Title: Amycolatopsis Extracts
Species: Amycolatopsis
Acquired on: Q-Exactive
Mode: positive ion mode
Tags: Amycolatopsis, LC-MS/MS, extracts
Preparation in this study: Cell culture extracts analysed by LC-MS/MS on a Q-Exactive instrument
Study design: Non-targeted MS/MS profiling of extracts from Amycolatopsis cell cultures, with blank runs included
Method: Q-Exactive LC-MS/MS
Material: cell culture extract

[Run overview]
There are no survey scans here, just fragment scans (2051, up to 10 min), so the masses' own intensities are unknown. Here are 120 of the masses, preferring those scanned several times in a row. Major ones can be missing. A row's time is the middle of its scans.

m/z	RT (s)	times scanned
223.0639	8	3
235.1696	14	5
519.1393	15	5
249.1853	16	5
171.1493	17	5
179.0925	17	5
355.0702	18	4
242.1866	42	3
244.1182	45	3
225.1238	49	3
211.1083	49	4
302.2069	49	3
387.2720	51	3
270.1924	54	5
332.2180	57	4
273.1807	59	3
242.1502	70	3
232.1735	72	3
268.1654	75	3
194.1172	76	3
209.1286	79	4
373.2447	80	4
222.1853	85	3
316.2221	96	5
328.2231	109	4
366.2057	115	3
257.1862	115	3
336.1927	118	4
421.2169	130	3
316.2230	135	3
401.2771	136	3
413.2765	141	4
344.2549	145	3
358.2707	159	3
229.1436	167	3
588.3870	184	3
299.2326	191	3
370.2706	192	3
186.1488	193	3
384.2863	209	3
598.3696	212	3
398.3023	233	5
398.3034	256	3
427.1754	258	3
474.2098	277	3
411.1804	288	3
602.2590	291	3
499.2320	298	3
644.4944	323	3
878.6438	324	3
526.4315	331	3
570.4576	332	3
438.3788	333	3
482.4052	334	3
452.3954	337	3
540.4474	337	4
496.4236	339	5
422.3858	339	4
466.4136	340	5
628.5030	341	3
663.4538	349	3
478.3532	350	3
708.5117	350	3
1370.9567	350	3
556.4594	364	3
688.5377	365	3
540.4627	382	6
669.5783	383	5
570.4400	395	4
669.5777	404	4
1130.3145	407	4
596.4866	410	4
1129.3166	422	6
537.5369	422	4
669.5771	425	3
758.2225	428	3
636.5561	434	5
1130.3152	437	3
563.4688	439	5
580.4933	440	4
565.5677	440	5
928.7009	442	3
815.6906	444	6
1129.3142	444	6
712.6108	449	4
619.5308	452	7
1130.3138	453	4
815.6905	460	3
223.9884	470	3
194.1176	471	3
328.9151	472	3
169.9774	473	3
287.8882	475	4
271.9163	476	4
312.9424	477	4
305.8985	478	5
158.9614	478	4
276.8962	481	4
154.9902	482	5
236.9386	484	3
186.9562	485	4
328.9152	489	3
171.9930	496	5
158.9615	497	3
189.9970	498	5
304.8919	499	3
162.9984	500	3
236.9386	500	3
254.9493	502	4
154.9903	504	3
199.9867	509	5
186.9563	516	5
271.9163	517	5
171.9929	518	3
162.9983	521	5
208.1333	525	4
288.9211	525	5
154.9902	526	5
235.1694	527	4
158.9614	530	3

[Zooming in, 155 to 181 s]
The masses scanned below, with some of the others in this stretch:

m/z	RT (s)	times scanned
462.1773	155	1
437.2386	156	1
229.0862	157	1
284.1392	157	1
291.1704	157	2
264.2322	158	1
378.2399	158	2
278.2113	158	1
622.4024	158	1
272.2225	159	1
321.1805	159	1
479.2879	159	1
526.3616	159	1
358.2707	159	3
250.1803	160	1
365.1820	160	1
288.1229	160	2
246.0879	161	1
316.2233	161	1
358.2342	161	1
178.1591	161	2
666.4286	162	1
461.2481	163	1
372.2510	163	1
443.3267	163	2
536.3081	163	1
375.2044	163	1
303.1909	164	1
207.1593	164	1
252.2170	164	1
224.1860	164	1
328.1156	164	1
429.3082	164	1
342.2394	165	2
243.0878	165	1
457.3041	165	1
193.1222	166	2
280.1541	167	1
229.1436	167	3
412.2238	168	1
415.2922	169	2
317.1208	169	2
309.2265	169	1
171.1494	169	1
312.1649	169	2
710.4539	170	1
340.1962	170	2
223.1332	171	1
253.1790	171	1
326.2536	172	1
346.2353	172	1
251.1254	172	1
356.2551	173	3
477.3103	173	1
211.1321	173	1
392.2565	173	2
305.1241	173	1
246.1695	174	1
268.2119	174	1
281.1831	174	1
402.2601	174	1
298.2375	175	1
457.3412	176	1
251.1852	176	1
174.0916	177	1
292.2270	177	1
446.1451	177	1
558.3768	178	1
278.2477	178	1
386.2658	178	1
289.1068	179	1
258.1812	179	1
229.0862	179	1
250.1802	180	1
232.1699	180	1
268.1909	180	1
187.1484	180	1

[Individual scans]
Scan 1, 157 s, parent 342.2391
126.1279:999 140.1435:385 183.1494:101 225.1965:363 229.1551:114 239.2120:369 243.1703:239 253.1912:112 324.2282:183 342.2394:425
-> Ion C17H32N3O4+, likely [M+H]+ of C17H31N3O4; structure open. Estimated probability 0.76.
Annotated peaks: m/z 342.2394 C17H32N3O4+ (precursor) | m/z 324.2282 C17H30N3O3+ (loss of H2O) | m/z 253.1912 C14H25N2O2+ (loss of C3H7NO2) | m/z 243.1703 C12H23N2O3+ (loss of C5H9NO) | m/z 239.2120 C14H27N2O+ | m/z 229.1551 C11H21N2O3+ | m/z 225.1965 C13H25N2O+ | m/z 183.1494 C10H19N2O+ | m/z 140.1435 C9H18N+ | m/z 126.1279 C8H16N+

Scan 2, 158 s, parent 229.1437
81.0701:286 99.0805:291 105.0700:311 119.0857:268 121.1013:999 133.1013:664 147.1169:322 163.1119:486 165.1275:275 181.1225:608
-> Level 3: related to the [M+H]+ ion of Alyxialactone, CC1C(O)CC2C(CO)C(=O)OCC12, with +C2H4 (+28.0313 Da). So [M+H]+ of C12H20O4. The formula is firmer than the structure.
Annotated peaks: m/z 181.1225 C11H17O2+ (loss of CH4O2) | m/z 165.1275 C11H17O+ (loss of CH2O2 + H2O) | m/z 163.1119 C11H15O+ | m/z 147.1169 C11H15+ | m/z 133.1013 C10H13+ | m/z 121.1013 C9H13+ | m/z 119.0857 C9H11+ | m/z 105.0700 C8H9+ | m/z 81.0701 C6H9+

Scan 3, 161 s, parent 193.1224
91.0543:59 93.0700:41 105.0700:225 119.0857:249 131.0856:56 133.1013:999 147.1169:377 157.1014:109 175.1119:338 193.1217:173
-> Comes out with scan 2, and together they fit one molecule, C12H20O4, as [M+H]+ there and [M+H-2H2O]+ here. That would make the ion C12H17O2+.
Annotated peaks: m/z 193.1217 C12H17O2+ (precursor) | m/z 175.1119 C12H15O+ (loss of H2O) | m/z 157.1014 C12H13+ (loss of 2 H2O) | m/z 147.1169 C11H15+ (loss of CH2O2) | m/z 133.1013 C10H13+ (loss of C2H4O2) | m/z 131.0856 C10H11+ (loss of C2H6O2) | m/z 119.0857 C9H11+ (loss of C3H6O2) | m/z 105.0700 C8H9+ (loss of C4H8O2) | m/z 93.0700 C7H9+ | m/z 91.0543 C7H7+

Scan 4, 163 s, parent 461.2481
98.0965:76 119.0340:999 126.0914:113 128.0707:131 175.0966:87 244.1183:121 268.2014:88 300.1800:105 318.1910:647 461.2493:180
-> Low-mass fragments fit 128.0707 C6H10NO2+, 98.0965 C6H12N+. Candidate ion formulas, none certain: C21H37N2O9+, score 0.46.

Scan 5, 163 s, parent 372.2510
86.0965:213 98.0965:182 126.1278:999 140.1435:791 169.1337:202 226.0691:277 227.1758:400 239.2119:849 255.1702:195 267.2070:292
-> Tentative composition C21H35NNaO3+. This ion alone may not settle the call.

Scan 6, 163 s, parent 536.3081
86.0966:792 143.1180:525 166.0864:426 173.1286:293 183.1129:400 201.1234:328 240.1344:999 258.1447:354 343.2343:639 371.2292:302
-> Ion C26H42N5O7+, likely [M+H]+ of C26H41N5O7; structure open. Estimated probability 1.00.
Annotated peaks: m/z 371.2292 C17H31N4O5+ | m/z 343.2343 C16H31N4O4+ | m/z 258.1447 C11H20N3O4+ | m/z 240.1344 C11H18N3O3+ | m/z 201.1234 C9H17N2O3+ | m/z 183.1129 C9H15N2O2+ | m/z 173.1286 C8H17N2O2+ | m/z 166.0864 C9H12NO2+ | m/z 143.1180 C7H15N2O+ | m/z 86.0966 C5H12N+

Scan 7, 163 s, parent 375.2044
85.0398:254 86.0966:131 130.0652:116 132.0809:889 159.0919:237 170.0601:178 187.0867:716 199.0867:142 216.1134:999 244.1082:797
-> [M+H]+ of C19H26N4O4; a weak lead is CC(C)CC(NC(=O)C(Cc1c[nH]c2ccccc12)NC(=O)CN)C(=O)O or something close to it. Estimated probability 0.52.
Ranked candidates for C19H26N4O4 [M+H]+: CC(C)CC(NC(=O)C(Cc1c[nH]c2ccccc12)NC(=O)CN)C(=O)O: 0.06 | CCC(C)C(NC(=O)C(Cc1c[nH]c2ccccc12)NC(=O)CN)C(=O)O: 0.06 | something else: 0.88
Annotated peaks: m/z 244.1082 C13H14N3O2+ | m/z 216.1134 C12H14N3O+ | m/z 199.0867 C12H11N2O+ | m/z 187.0867 C11H11N2O+ | m/z 170.0601 C11H8NO+ | m/z 159.0919 C10H11N2+ | m/z 132.0809 C9H10N+ | m/z 130.0652 C9H8N+ | m/z 86.0966 C5H12N+ | m/z 85.0398 C3H5N2O+

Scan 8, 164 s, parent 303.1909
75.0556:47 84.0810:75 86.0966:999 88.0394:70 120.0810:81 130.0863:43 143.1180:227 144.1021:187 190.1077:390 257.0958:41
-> Tentative composition C14H27N2O5+. Estimated probability 0.63.
Annotated peaks: m/z 190.1077 C8H16NO4+ | m/z 144.1021 C7H14NO2+ | m/z 143.1180 C7H15N2O+ | m/z 130.0863 C6H12NO2+ | m/z 120.0810 C8H10N+ | m/z 88.0394 C3H6NO2+ | m/z 86.0966 C5H12N+ | m/z 84.0810 C5H10N+ | m/z 75.0556 C2H7N2O+

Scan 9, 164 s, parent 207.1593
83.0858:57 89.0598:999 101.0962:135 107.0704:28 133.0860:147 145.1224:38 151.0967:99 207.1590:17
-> Composition C10H23O4+; not identified further. Estimated probability 1.00. Class: Organooxygen compounds.
Annotated peaks: m/z 207.1590 C10H23O4+ (precursor) | m/z 151.0967 C6H15O4+ (loss of C4H8) | m/z 133.0860 C6H13O3+ (loss of C4H10O) | m/z 101.0962 C6H13O+ | m/z 89.0598 C4H9O2+ | m/z 83.0858 C6H11+

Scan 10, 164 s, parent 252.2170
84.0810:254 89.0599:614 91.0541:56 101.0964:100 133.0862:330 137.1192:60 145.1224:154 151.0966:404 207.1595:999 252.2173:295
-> Composition C12H30NO4+; not identified further. Estimated probability 0.97.
Annotated peaks: m/z 252.2173 C12H30NO4+ (precursor) | m/z 207.1595 C10H23O4+ (loss of C2H7N) | m/z 151.0966 C6H15O4+ | m/z 133.0862 C6H13O3+ | m/z 101.0964 C6H13O+ | m/z 91.0541 C7H7+ | m/z 89.0599 C4H9O2+

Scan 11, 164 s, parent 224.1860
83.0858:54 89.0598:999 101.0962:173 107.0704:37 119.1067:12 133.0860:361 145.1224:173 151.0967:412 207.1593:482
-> C10H22O4, seen as [M+NH4]+; assigned to Triethylene glycol monobutyl ether, CCCCOCCOCCOCCO. Estimated probability 0.96.
Ranked candidates for C10H22O4 [M+NH4]+: Triethylene glycol monobutyl ether, CCCCOCCOCCOCCO: 0.96 | something else: 0.04
Annotated peaks: m/z 207.1593 C10H23O4+ (loss of NH3) | m/z 151.0967 C6H15O4+ (loss of C4H11N) | m/z 145.1224 C8H17O2+ | m/z 101.0962 C6H13O+ | m/z 89.0598 C4H9O2+ | m/z 83.0858 C6H11+

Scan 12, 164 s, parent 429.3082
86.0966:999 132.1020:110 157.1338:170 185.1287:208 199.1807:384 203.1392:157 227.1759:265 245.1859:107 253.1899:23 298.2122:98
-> Ion C21H41N4O5+, likely [M+H]+ of C21H40N4O5; structure open. Estimated probability 0.97. Class: Polypeptides.
Annotated peaks: m/z 298.2122 C15H28N3O3+ | m/z 245.1859 C12H25N2O3+ | m/z 227.1759 C12H23N2O2+ | m/z 203.1392 C9H19N2O3+ | m/z 199.1807 C11H23N2O+ | m/z 185.1287 C9H17N2O2+ | m/z 157.1338 C8H17N2O+ | m/z 132.1020 C6H14NO2+ | m/z 86.0966 C5H12N+

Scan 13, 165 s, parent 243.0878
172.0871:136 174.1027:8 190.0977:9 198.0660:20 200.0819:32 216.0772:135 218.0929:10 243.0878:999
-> [M+H]+ of lumichrome (C12H10N4O2); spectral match. Cc1cc2nc3[nH]c(=O)[nH]c(=O)c3nc2cc1C.
Annotated peaks: m/z 243.0878 C12H11N4O2+ (precursor) | m/z 216.0772 C11H10N3O2+ (loss of HCN) | m/z 200.0819 C11H10N3O+ (loss of HNCO) | m/z 198.0660 C11H8N3O+ (loss of CH3NO) | m/z 172.0871 C10H10N3+ (loss of C2HNO2)

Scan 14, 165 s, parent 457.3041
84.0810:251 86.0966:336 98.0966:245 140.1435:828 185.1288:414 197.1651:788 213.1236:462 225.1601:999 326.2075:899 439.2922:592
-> Precursor loses H2O to 439.2922. Low-mass fragments fit 140.1435 C9H18N+, 98.0966 C6H12N+, 86.0966 C5H12N+, 84.0810 C5H10N+. Commonly read as 86.0966 (leucine or isoleucine immonium), 84.0810 (lysine or pipecolate immonium), though other structures fit. Candidate ion formulas, none certain: C20H46N2O7P+, score 0.28; C22H41N4O6+, score 0.13.

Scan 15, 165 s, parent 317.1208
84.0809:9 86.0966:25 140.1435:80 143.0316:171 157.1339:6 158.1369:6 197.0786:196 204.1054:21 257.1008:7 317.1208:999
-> Low-mass fragments fit 86.0966 C5H12N+.

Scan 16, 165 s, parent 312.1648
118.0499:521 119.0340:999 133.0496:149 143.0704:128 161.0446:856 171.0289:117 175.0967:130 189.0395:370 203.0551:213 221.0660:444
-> Composition C12H26NO8+; not identified further. This ion alone may not settle the call. Estimated probability 0.96.
Annotated peaks: m/z 175.0967 C8H15O4+ | m/z 171.0289 C7H7O5+ | m/z 161.0446 C6H9O5+ | m/z 143.0704 C7H11O3+ | m/z 133.0496 C5H9O4+ | m/z 119.0340 C4H7O4+

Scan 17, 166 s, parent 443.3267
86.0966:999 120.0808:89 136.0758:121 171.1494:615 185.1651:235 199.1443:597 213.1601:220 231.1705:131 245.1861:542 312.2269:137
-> Candidate ion formulas, none certain: C27H43N2O3+, score 0.58. The first would be C27H42N2O3 as [M+H]+. If C27H43N2O3+: assigned ions: 245.1861 C12H25N2O3+, 231.1705 C11H23N2O3+, 213.1601 C11H21N2O2+, 199.1443 C10H19N2O2+, 185.1651 C10H21N2O+, 171.1494 C9H19N2O+, 136.0758 C8H10NO+, 120.0808 C8H10N+, 86.0966 C5H12N+.

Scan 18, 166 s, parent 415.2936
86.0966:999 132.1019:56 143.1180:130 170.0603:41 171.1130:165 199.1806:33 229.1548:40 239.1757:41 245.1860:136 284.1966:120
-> Ion C20H39N4O5+, likely [M+H]+ of C20H38N4O5; structure open. Estimated probability 0.98.
Annotated peaks: m/z 284.1966 C14H26N3O3+ | m/z 245.1860 C12H25N2O3+ | m/z 239.1757 C13H23N2O2+ | m/z 229.1548 C11H21N2O3+ | m/z 171.1130 C8H15N2O2+ | m/z 170.0603 C11H8NO+ | m/z 143.1180 C7H15N2O+ | m/z 132.1019 C6H14NO2+ | m/z 86.0966 C5H12N+

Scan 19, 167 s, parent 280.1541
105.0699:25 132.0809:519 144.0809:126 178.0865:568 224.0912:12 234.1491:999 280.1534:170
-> Composition C15H22NO4+; not identified further. Estimated probability 1.00. Class: Carboxylic acids and derivatives.
Annotated peaks: m/z 280.1534 C15H22NO4+ (precursor) | m/z 234.1491 C14H20NO2+ (loss of CH2O2) | m/z 178.0865 C10H12NO2+ | m/z 144.0809 C10H10N+ | m/z 132.0809 C9H10N+

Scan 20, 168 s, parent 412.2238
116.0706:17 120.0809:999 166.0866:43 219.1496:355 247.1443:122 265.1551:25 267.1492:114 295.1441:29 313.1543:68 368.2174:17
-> [M+H]+ of C23H29N3O4; a weak lead is Phe-Phe-Val, CC(C)C(NC(=O)C(Cc1ccccc1)NC(=O)C(N)Cc1ccccc1)C(=O)O or something close to it. Estimated probability 0.65.
Annotated peaks: m/z 313.1543 C18H21N2O3+ (loss of C5H9NO) | m/z 267.1492 C17H19N2O+ | m/z 247.1443 C14H19N2O2+ | m/z 219.1496 C13H19N2O+ | m/z 166.0866 C9H12NO2+ | m/z 120.0809 C8H10N+

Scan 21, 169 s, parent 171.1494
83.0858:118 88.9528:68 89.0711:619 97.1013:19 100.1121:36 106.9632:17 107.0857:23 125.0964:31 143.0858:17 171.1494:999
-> Ion C9H19N2O+, likely [M+H]+ of C9H18N2O; structure open. Estimated probability 0.91.
Ranked candidates for C9H18N2O [M+H]+: 2-amino-N-cyclohexylpropanamide, CC(N)C(=O)NC1CCCCC1: 0.08 | 2-(methylamino)-N-(1-methylcyclopentyl)acetamide, CNCC(=O)NC1(C)CCCC1: 0.04 | 1-Cyclohexyl-3-ethylurea, CCNC(=O)NC1CCCCC1: 0.04 | something else: 0.84
Annotated peaks: m/z 171.1494 C9H19N2O+ (precursor) | m/z 125.0964 C8H13O+ (loss of CH6N2) | m/z 100.1121 C6H14N+ (loss of C3H5NO) | m/z 89.0711 C3H9N2O+ (loss of C6H10) | m/z 83.0858 C6H11+ (loss of C3H8N2O)

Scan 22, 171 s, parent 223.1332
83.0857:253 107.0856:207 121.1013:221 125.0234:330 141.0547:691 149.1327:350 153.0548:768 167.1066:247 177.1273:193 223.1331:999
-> Composition C13H19O3+; not identified further. Estimated probability 1.00.
Annotated peaks: m/z 223.1331 C13H19O3+ (precursor) | m/z 177.1273 C12H17O+ (loss of CH2O2) | m/z 167.1066 C10H15O2+ (loss of C3H4O) | m/z 153.0548 C8H9O3+ (loss of C5H10) | m/z 149.1327 C11H17+ (loss of C2H2O3) | m/z 141.0547 C7H9O3+ (loss of C6H10) | m/z 125.0234 C6H5O3+ (loss of C7H14) | m/z 121.1013 C9H13+ | m/z 107.0856 C8H11+ | m/z 83.0857 C6H11+

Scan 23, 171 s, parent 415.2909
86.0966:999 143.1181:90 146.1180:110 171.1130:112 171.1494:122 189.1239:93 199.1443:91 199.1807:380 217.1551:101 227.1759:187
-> Ion C20H39N4O5+, likely [M+H]+ of C20H38N4O5; structure open. Estimated probability 0.94.
Annotated peaks: m/z 227.1759 C12H23N2O2+ | m/z 217.1551 C10H21N2O3+ | m/z 199.1807 C11H23N2O+ | m/z 199.1443 C10H19N2O2+ | m/z 189.1239 C8H17N2O3+ | m/z 171.1494 C9H19N2O+ | m/z 171.1130 C8H15N2O2+ | m/z 146.1180 C7H16NO2+ | m/z 143.1181 C7H15N2O+ | m/z 86.0966 C5H12N+

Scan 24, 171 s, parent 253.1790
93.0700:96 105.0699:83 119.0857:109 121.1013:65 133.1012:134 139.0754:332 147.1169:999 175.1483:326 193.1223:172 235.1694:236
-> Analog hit: b-Caryophyllene oxide | C=C1CCC2OC2(C)CCC2C1CC2(C)C | [M+H]+ | delta +31.9898 | +O2. Likely C15H24O3, observed as [M+H]+. The link is tentative.
Annotated peaks: m/z 235.1694 C15H23O2+ (loss of H2O) | m/z 193.1223 C12H17O2+ (loss of C3H8O) | m/z 175.1483 C13H19+ (loss of C2H6O3) | m/z 147.1169 C11H15+ | m/z 139.0754 C8H11O2+ | m/z 133.1012 C10H13+ | m/z 121.1013 C9H13+ | m/z 119.0857 C9H11+ | m/z 105.0699 C8H9+ | m/z 93.0700 C7H9+

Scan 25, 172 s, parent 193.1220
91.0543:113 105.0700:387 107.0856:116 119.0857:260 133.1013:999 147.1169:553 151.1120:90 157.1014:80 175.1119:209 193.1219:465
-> This mass peaks at the same time as that of scan 2, and the two masses fit one molecule, C12H20O4, as [M+H]+ there and [M+H-2H2O]+ here. The ion is then C12H17O2+.
Annotated peaks: m/z 193.1219 C12H17O2+ (precursor) | m/z 175.1119 C12H15O+ (loss of H2O) | m/z 157.1014 C12H13+ (loss of 2 H2O) | m/z 151.1120 C10H15O+ (loss of C2H2O) | m/z 147.1169 C11H15+ (loss of CH2O2) | m/z 133.1013 C10H13+ (loss of C2H4O2) | m/z 119.0857 C9H11+ (loss of C3H6O2) | m/z 107.0856 C8H11+ (loss of C4H6O2) | m/z 105.0700 C8H9+ (loss of C4H8O2) | m/z 91.0543 C7H7+

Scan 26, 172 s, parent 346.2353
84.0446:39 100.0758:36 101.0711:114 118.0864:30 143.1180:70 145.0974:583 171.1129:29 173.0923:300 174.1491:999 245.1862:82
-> Ion C16H32N3O5+, likely [M+H]+ of C16H31N3O5; structure open. Estimated probability 0.90. Class: Polypeptides.
Annotated peaks: m/z 245.1862 C12H25N2O3+ | m/z 174.1491 C9H20NO2+ | m/z 173.0923 C7H13N2O3+ | m/z 145.0974 C6H13N2O2+ | m/z 143.1180 C7H15N2O+ | m/z 101.0711 C4H9N2O+

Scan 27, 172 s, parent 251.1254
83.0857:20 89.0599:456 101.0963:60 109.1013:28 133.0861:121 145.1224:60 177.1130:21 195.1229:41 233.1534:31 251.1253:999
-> Ion C12H20NaO4+, likely [M+Na]+ of C12H20O4; structure open. This ion alone may not settle the call. Estimated probability 0.76.
Annotated peaks: m/z 251.1253 C12H20NaO4+ (precursor) | m/z 177.1130 C8H17O4+ (loss of C4H3Na) | m/z 145.1224 C8H17O2+ | m/z 133.0861 C6H13O3+ | m/z 109.1013 C8H13+ | m/z 101.0963 C6H13O+ | m/z 89.0599 C4H9O2+ | m/z 83.0857 C6H11+

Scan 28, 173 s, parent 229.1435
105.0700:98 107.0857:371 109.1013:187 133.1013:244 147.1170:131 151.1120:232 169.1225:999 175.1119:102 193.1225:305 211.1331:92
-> Ion C12H21O4+, likely [M+H]+ of C12H20O4; structure open. Estimated probability 0.79.
Annotated peaks: m/z 211.1331 C12H19O3+ (loss of H2O) | m/z 193.1225 C12H17O2+ (loss of 2 H2O) | m/z 175.1119 C12H15O+ (loss of 3 H2O) | m/z 169.1225 C10H17O2+ (loss of C2H4O2) | m/z 151.1120 C10H15O+ (loss of C2H6O3) | m/z 147.1170 C11H15+ | m/z 133.1013 C10H13+ | m/z 109.1013 C8H13+ | m/z 107.0857 C8H11+ | m/z 105.0700 C8H9+

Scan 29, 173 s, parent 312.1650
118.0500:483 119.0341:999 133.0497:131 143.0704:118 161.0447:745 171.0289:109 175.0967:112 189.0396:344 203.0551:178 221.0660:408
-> Tentative composition C12H26NO8+. This ion alone may not settle the call. Estimated probability 0.84.
Annotated peaks: m/z 175.0967 C8H15O4+ | m/z 171.0289 C7H7O5+ | m/z 161.0447 C6H9O5+ | m/z 143.0704 C7H11O3+ | m/z 133.0497 C5H9O4+ | m/z 119.0341 C4H7O4+

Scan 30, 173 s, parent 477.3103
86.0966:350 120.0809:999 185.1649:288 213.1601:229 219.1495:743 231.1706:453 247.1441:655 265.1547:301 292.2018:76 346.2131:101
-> Ion C25H41N4O5+, likely [M+H]+ of C25H40N4O5; structure open. A better scan would help confirm this. Estimated probability 0.82.
Annotated peaks: m/z 346.2131 C19H28N3O3+ | m/z 292.2018 C16H26N3O2+ | m/z 265.1547 C14H21N2O3+ | m/z 247.1441 C14H19N2O2+ | m/z 231.1706 C11H23N2O3+ | m/z 219.1495 C13H19N2O+ | m/z 213.1601 C11H21N2O2+ | m/z 185.1649 C10H21N2O+ | m/z 120.0809 C8H10N+ | m/z 86.0966 C5H12N+

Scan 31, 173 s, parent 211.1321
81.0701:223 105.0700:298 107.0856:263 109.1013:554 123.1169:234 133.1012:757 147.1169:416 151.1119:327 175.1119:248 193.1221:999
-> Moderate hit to Jasmonic acid, CCC=CCC1C(=O)CCC1CC(=O)O; C12H18O3 as [M+H]+. The formula is firmer than the structure.
Annotated peaks: m/z 193.1221 C12H17O2+ (loss of H2O) | m/z 175.1119 C12H15O+ (loss of 2 H2O) | m/z 151.1119 C10H15O+ (loss of C2H4O2) | m/z 147.1169 C11H15+ (loss of CH2O2 + H2O) | m/z 133.1012 C10H13+ (loss of C2H6O3) | m/z 123.1169 C9H15+ (loss of C3H4O3) | m/z 109.1013 C8H13+ | m/z 107.0856 C8H11+ | m/z 105.0700 C8H9+ | m/z 81.0701 C6H9+

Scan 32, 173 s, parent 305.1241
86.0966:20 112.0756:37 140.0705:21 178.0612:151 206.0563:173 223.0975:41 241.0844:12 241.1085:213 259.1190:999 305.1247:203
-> Ion C14H17N4O4+, likely [M+H]+ of C14H16N4O4; structure open. Estimated probability 0.98.
Ranked candidates for C14H16N4O4 [M+H]+: Cc1nc2ccc(C(=O)NC(C(=O)O)C(C)C)nc2c(=O)[nH]1 (in silico): 0.10 | something else: 0.90
Annotated peaks: m/z 305.1247 C14H17N4O4+ (precursor) | m/z 259.1190 C13H15N4O2+ (loss of CH2O2) | m/z 241.1085 C13H13N4O+ (loss of CH2O2 + H2O) | m/z 206.0563 C9H8N3O3+ (loss of C5H9NO) | m/z 178.0612 C8H8N3O2+

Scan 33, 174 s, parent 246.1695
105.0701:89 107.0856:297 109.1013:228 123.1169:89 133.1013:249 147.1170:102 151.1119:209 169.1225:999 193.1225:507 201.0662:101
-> Comes out with scan 27, and together they fit one molecule, C12H20O4, as [M+Na]+ there and [M+NH4]+ here. That would make the ion C12H24NO4+.
Annotated peaks: m/z 193.1225 C12H17O2+ (loss of 2 H2O + NH3) | m/z 169.1225 C10H17O2+ (loss of C2H7NO2) | m/z 151.1119 C10H15O+ | m/z 147.1170 C11H15+ | m/z 133.1013 C10H13+ | m/z 123.1169 C9H15+ | m/z 109.1013 C8H13+ | m/z 107.0856 C8H11+ | m/z 105.0701 C8H9+

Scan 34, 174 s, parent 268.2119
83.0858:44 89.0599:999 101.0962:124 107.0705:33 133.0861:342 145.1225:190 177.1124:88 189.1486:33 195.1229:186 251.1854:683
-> C12H26O5, seen as [M+NH4]+; assigned to Tetraethyleneglycol monobutyl ether, CCCCOCCOCCOCCOCCO. Estimated probability 0.92.
Ranked candidates for C12H26O5 [M+NH4]+: Tetraethyleneglycol monobutyl ether, CCCCOCCOCCOCCOCCO: 0.92 | something else: 0.08
Annotated peaks: m/z 251.1854 C12H27O5+ (loss of NH3) | m/z 195.1229 C8H19O5+ (loss of C4H11N) | m/z 145.1225 C8H17O2+ | m/z 133.0861 C6H13O3+ | m/z 101.0962 C6H13O+ | m/z 89.0599 C4H9O2+ | m/z 83.0858 C6H11+

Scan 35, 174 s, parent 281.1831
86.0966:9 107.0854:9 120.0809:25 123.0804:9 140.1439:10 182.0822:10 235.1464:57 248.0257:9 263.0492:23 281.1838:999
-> Low-mass fragments fit 140.1439 C9H18N+, 86.0966 C5H12N+. Commonly read as 86.0966 (leucine or isoleucine immonium), though other structures fit.

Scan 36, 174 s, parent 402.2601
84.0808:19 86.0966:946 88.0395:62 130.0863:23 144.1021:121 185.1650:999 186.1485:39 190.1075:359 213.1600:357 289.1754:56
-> Ion C19H36N3O6+, likely [M+H]+ of C19H35N3O6; structure open. Estimated probability 0.96.
Annotated peaks: m/z 289.1754 C13H25N2O5+ | m/z 213.1600 C11H21N2O2+ | m/z 190.1075 C8H16NO4+ | m/z 185.1650 C10H21N2O+ | m/z 144.1021 C7H14NO2+ | m/z 88.0395 C3H6NO2+ | m/z 86.0966 C5H12N+

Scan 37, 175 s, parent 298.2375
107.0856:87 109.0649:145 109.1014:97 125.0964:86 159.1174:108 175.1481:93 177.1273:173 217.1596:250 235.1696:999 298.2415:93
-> Ion C17H32NO3+, likely [M+NH4]+ of C17H28O3; structure open. Estimated probability 0.94.
Annotated peaks: m/z 298.2415 C17H32NO3+ (precursor) | m/z 235.1696 C15H23O2+ | m/z 217.1596 C15H21O+ | m/z 159.1174 C12H15+ | m/z 125.0964 C8H13O+ | m/z 109.1014 C8H13+ | m/z 109.0649 C7H9O+ | m/z 107.0856 C8H11+

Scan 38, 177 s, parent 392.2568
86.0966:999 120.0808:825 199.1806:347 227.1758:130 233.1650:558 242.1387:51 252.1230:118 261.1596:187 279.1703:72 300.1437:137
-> Ion C21H34N3O4+, likely [M+H]+ of C21H33N3O4; structure open. Estimated probability 0.97. Class: Polypeptides.
Ranked candidates for C21H33N3O4 [M+H]+: Leu-Leu-Phe, CC(C)CC(N)C(=O)NC(CC(C)C)C(=O)NC(Cc1ccccc1)C(=O)O: 0.14 | Ile-Leu-Phe, CCC(C)C(N)C(=O)NC(CC(C)C)C(=O)NC(Cc1ccccc1)C(=O)O: 0.05 | Ile-Ile-Phe, CCC(C)C(N)C(=O)NC(C(=O)NC(Cc1ccccc1)C(=O)O)C(C)CC: 0.04 | Leu-Ile-Phe, CCC(C)C(NC(=O)C(N)CC(C)C)C(=O)NC(Cc1ccccc1)C(=O)O: 0.03 | something else: 0.74
Annotated peaks: m/z 279.1703 C15H23N2O3+ | m/z 261.1596 C15H21N2O2+ | m/z 252.1230 C13H18NO4+ | m/z 242.1387 C12H20NO4+ | m/z 233.1650 C14H21N2O+ | m/z 227.1758 C12H23N2O2+ | m/z 199.1806 C11H23N2O+ | m/z 120.0808 C8H10N+ | m/z 86.0966 C5H12N+

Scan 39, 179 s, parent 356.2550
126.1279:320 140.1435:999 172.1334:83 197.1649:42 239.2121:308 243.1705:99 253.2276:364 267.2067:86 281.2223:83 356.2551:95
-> Tentative composition C18H34N3O4+. Estimated probability 0.90.
Annotated peaks: m/z 356.2551 C18H34N3O4+ (precursor) | m/z 281.2223 C16H29N2O2+ (loss of C2H5NO2) | m/z 267.2067 C15H27N2O2+ (loss of C3H7NO2) | m/z 253.2276 C15H29N2O+ | m/z 243.1705 C12H23N2O3+ | m/z 239.2121 C14H27N2O+ | m/z 197.1649 C11H21N2O+ | m/z 172.1334 C9H18NO2+ | m/z 140.1435 C9H18N+ | m/z 126.1279 C8H16N+

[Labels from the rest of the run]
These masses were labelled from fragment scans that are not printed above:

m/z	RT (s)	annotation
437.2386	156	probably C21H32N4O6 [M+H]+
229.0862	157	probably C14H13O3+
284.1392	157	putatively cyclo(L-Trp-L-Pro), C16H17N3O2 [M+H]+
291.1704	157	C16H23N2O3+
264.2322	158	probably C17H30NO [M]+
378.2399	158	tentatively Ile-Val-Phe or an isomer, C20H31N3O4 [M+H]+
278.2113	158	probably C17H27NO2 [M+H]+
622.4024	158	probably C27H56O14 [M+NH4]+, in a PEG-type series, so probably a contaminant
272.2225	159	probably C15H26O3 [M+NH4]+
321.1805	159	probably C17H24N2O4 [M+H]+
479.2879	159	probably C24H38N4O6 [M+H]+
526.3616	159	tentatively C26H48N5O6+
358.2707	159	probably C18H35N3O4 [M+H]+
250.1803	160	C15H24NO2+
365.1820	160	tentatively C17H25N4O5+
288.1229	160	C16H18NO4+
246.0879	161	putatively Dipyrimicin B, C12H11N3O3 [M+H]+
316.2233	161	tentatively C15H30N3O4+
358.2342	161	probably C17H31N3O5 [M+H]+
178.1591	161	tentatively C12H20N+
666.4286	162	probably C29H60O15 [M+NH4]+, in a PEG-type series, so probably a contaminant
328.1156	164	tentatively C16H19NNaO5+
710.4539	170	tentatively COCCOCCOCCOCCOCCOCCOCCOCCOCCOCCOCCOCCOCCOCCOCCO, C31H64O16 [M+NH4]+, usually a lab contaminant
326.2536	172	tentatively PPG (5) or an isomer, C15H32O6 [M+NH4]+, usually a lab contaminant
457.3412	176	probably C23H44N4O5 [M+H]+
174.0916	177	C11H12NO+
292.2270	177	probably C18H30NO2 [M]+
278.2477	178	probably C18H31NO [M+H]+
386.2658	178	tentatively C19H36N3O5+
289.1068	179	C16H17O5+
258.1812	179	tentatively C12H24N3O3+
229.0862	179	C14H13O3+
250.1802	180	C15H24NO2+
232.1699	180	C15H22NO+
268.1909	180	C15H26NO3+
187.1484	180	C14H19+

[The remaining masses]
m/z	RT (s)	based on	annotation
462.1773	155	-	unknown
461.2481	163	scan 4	unknown
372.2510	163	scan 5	tentatively C21H35NNaO3+
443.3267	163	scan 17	unknown
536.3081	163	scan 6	probably C26H41N5O7 [M+H]+
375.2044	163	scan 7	tentatively CC(C)CC(NC(=O)C(Cc1c[nH]c2ccccc12)NC(=O)CN)C(=O)O or an isomer, C19H26N4O4 [M+H]+
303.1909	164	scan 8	tentatively C14H27N2O5+
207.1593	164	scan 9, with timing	probably [M+H]+ of the molecule that gives 224.1860 (Triethylene glycol monobutyl ether), usually a lab contaminant
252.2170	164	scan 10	C12H30NO4+
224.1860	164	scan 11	Triethylene glycol monobutyl ether, C10H22O4 [M+NH4]+, usually a lab contaminant
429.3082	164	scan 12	probably C21H40N4O5 [M+H]+
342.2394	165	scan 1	probably C17H31N3O4 [M+H]+
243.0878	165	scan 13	putatively lumichrome, C12H10N4O2 [M+H]+
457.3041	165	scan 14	unknown
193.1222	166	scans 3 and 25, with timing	probably [M+H-2H2O]+ of the molecule that gives 229.1436 (C12H20O4)
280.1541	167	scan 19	C15H22NO4+
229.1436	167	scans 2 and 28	probably C12H20O4 [M+H]+
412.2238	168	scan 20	tentatively Phe-Phe-Val or an isomer, C23H29N3O4 [M+H]+
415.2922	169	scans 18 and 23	probably C20H38N4O5 [M+H]+
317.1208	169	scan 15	unknown
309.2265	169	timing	probably [M+H]+ of the molecule that gives 326.2536 (tentatively PPG (5) or an isomer), usually a lab contaminant
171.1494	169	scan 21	probably C9H18N2O [M+H]+
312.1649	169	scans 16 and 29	probably C12H26NO8+
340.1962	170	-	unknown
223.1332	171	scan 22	C13H19O3+
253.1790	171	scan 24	probably C15H24O3 [M+H]+
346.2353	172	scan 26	probably C16H31N3O5 [M+H]+
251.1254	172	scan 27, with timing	probably [M+Na]+ of the molecule that gives 246.1695 (C12H20O4)
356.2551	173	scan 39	tentatively C18H34N3O4+
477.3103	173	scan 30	probably C25H40N4O5 [M+H]+
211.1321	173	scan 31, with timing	tentatively Jasmonic acid or an isomer, C12H18O3 [M+H]+, though it may just be [M+H-H2O]+ of the molecule that gives 246.1695 (C12H20O4)
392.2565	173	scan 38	probably C21H33N3O4 [M+H]+
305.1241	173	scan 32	probably C14H16N4O4 [M+H]+
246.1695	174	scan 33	probably C12H20O4 [M+NH4]+
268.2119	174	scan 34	Tetraethyleneglycol monobutyl ether, C12H26O5 [M+NH4]+, usually a lab contaminant
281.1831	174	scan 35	unknown
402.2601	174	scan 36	probably C19H35N3O6 [M+H]+
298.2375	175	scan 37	probably C17H28O3 [M+NH4]+
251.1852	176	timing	probably [M+H]+ of the molecule that gives 268.2119 (Tetraethyleneglycol monobutyl ether), usually a lab contaminant
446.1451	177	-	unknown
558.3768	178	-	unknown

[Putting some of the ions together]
- At 164 s, 2 masses probably come from one molecule, Triethylene glycol monobutyl ether (C10H22O4), usually a lab contaminant: 224.1860 [M+NH4]+ and 207.1593 [M+H]+.
- At 167 s, 2 masses probably come from one molecule, C12H20O4: 229.1436 [M+H]+ and 193.1222 [M+H-2H2O]+.
- At 172 s, 2 masses probably come from one molecule, tentatively PPG (5) or an isomer (C15H32O6), usually a lab contaminant: 326.2536 [M+NH4]+ and 309.2265 [M+H]+.
- At 174 s, 2 masses probably come from one molecule, C12H20O4: 246.1695 [M+NH4]+ and 251.1254 [M+Na]+.
- At 174 s, 2 masses probably come from one molecule, Tetraethyleneglycol monobutyl ether (C12H26O5), usually a lab contaminant: 268.2119 [M+NH4]+ and 251.1852 [M+H]+.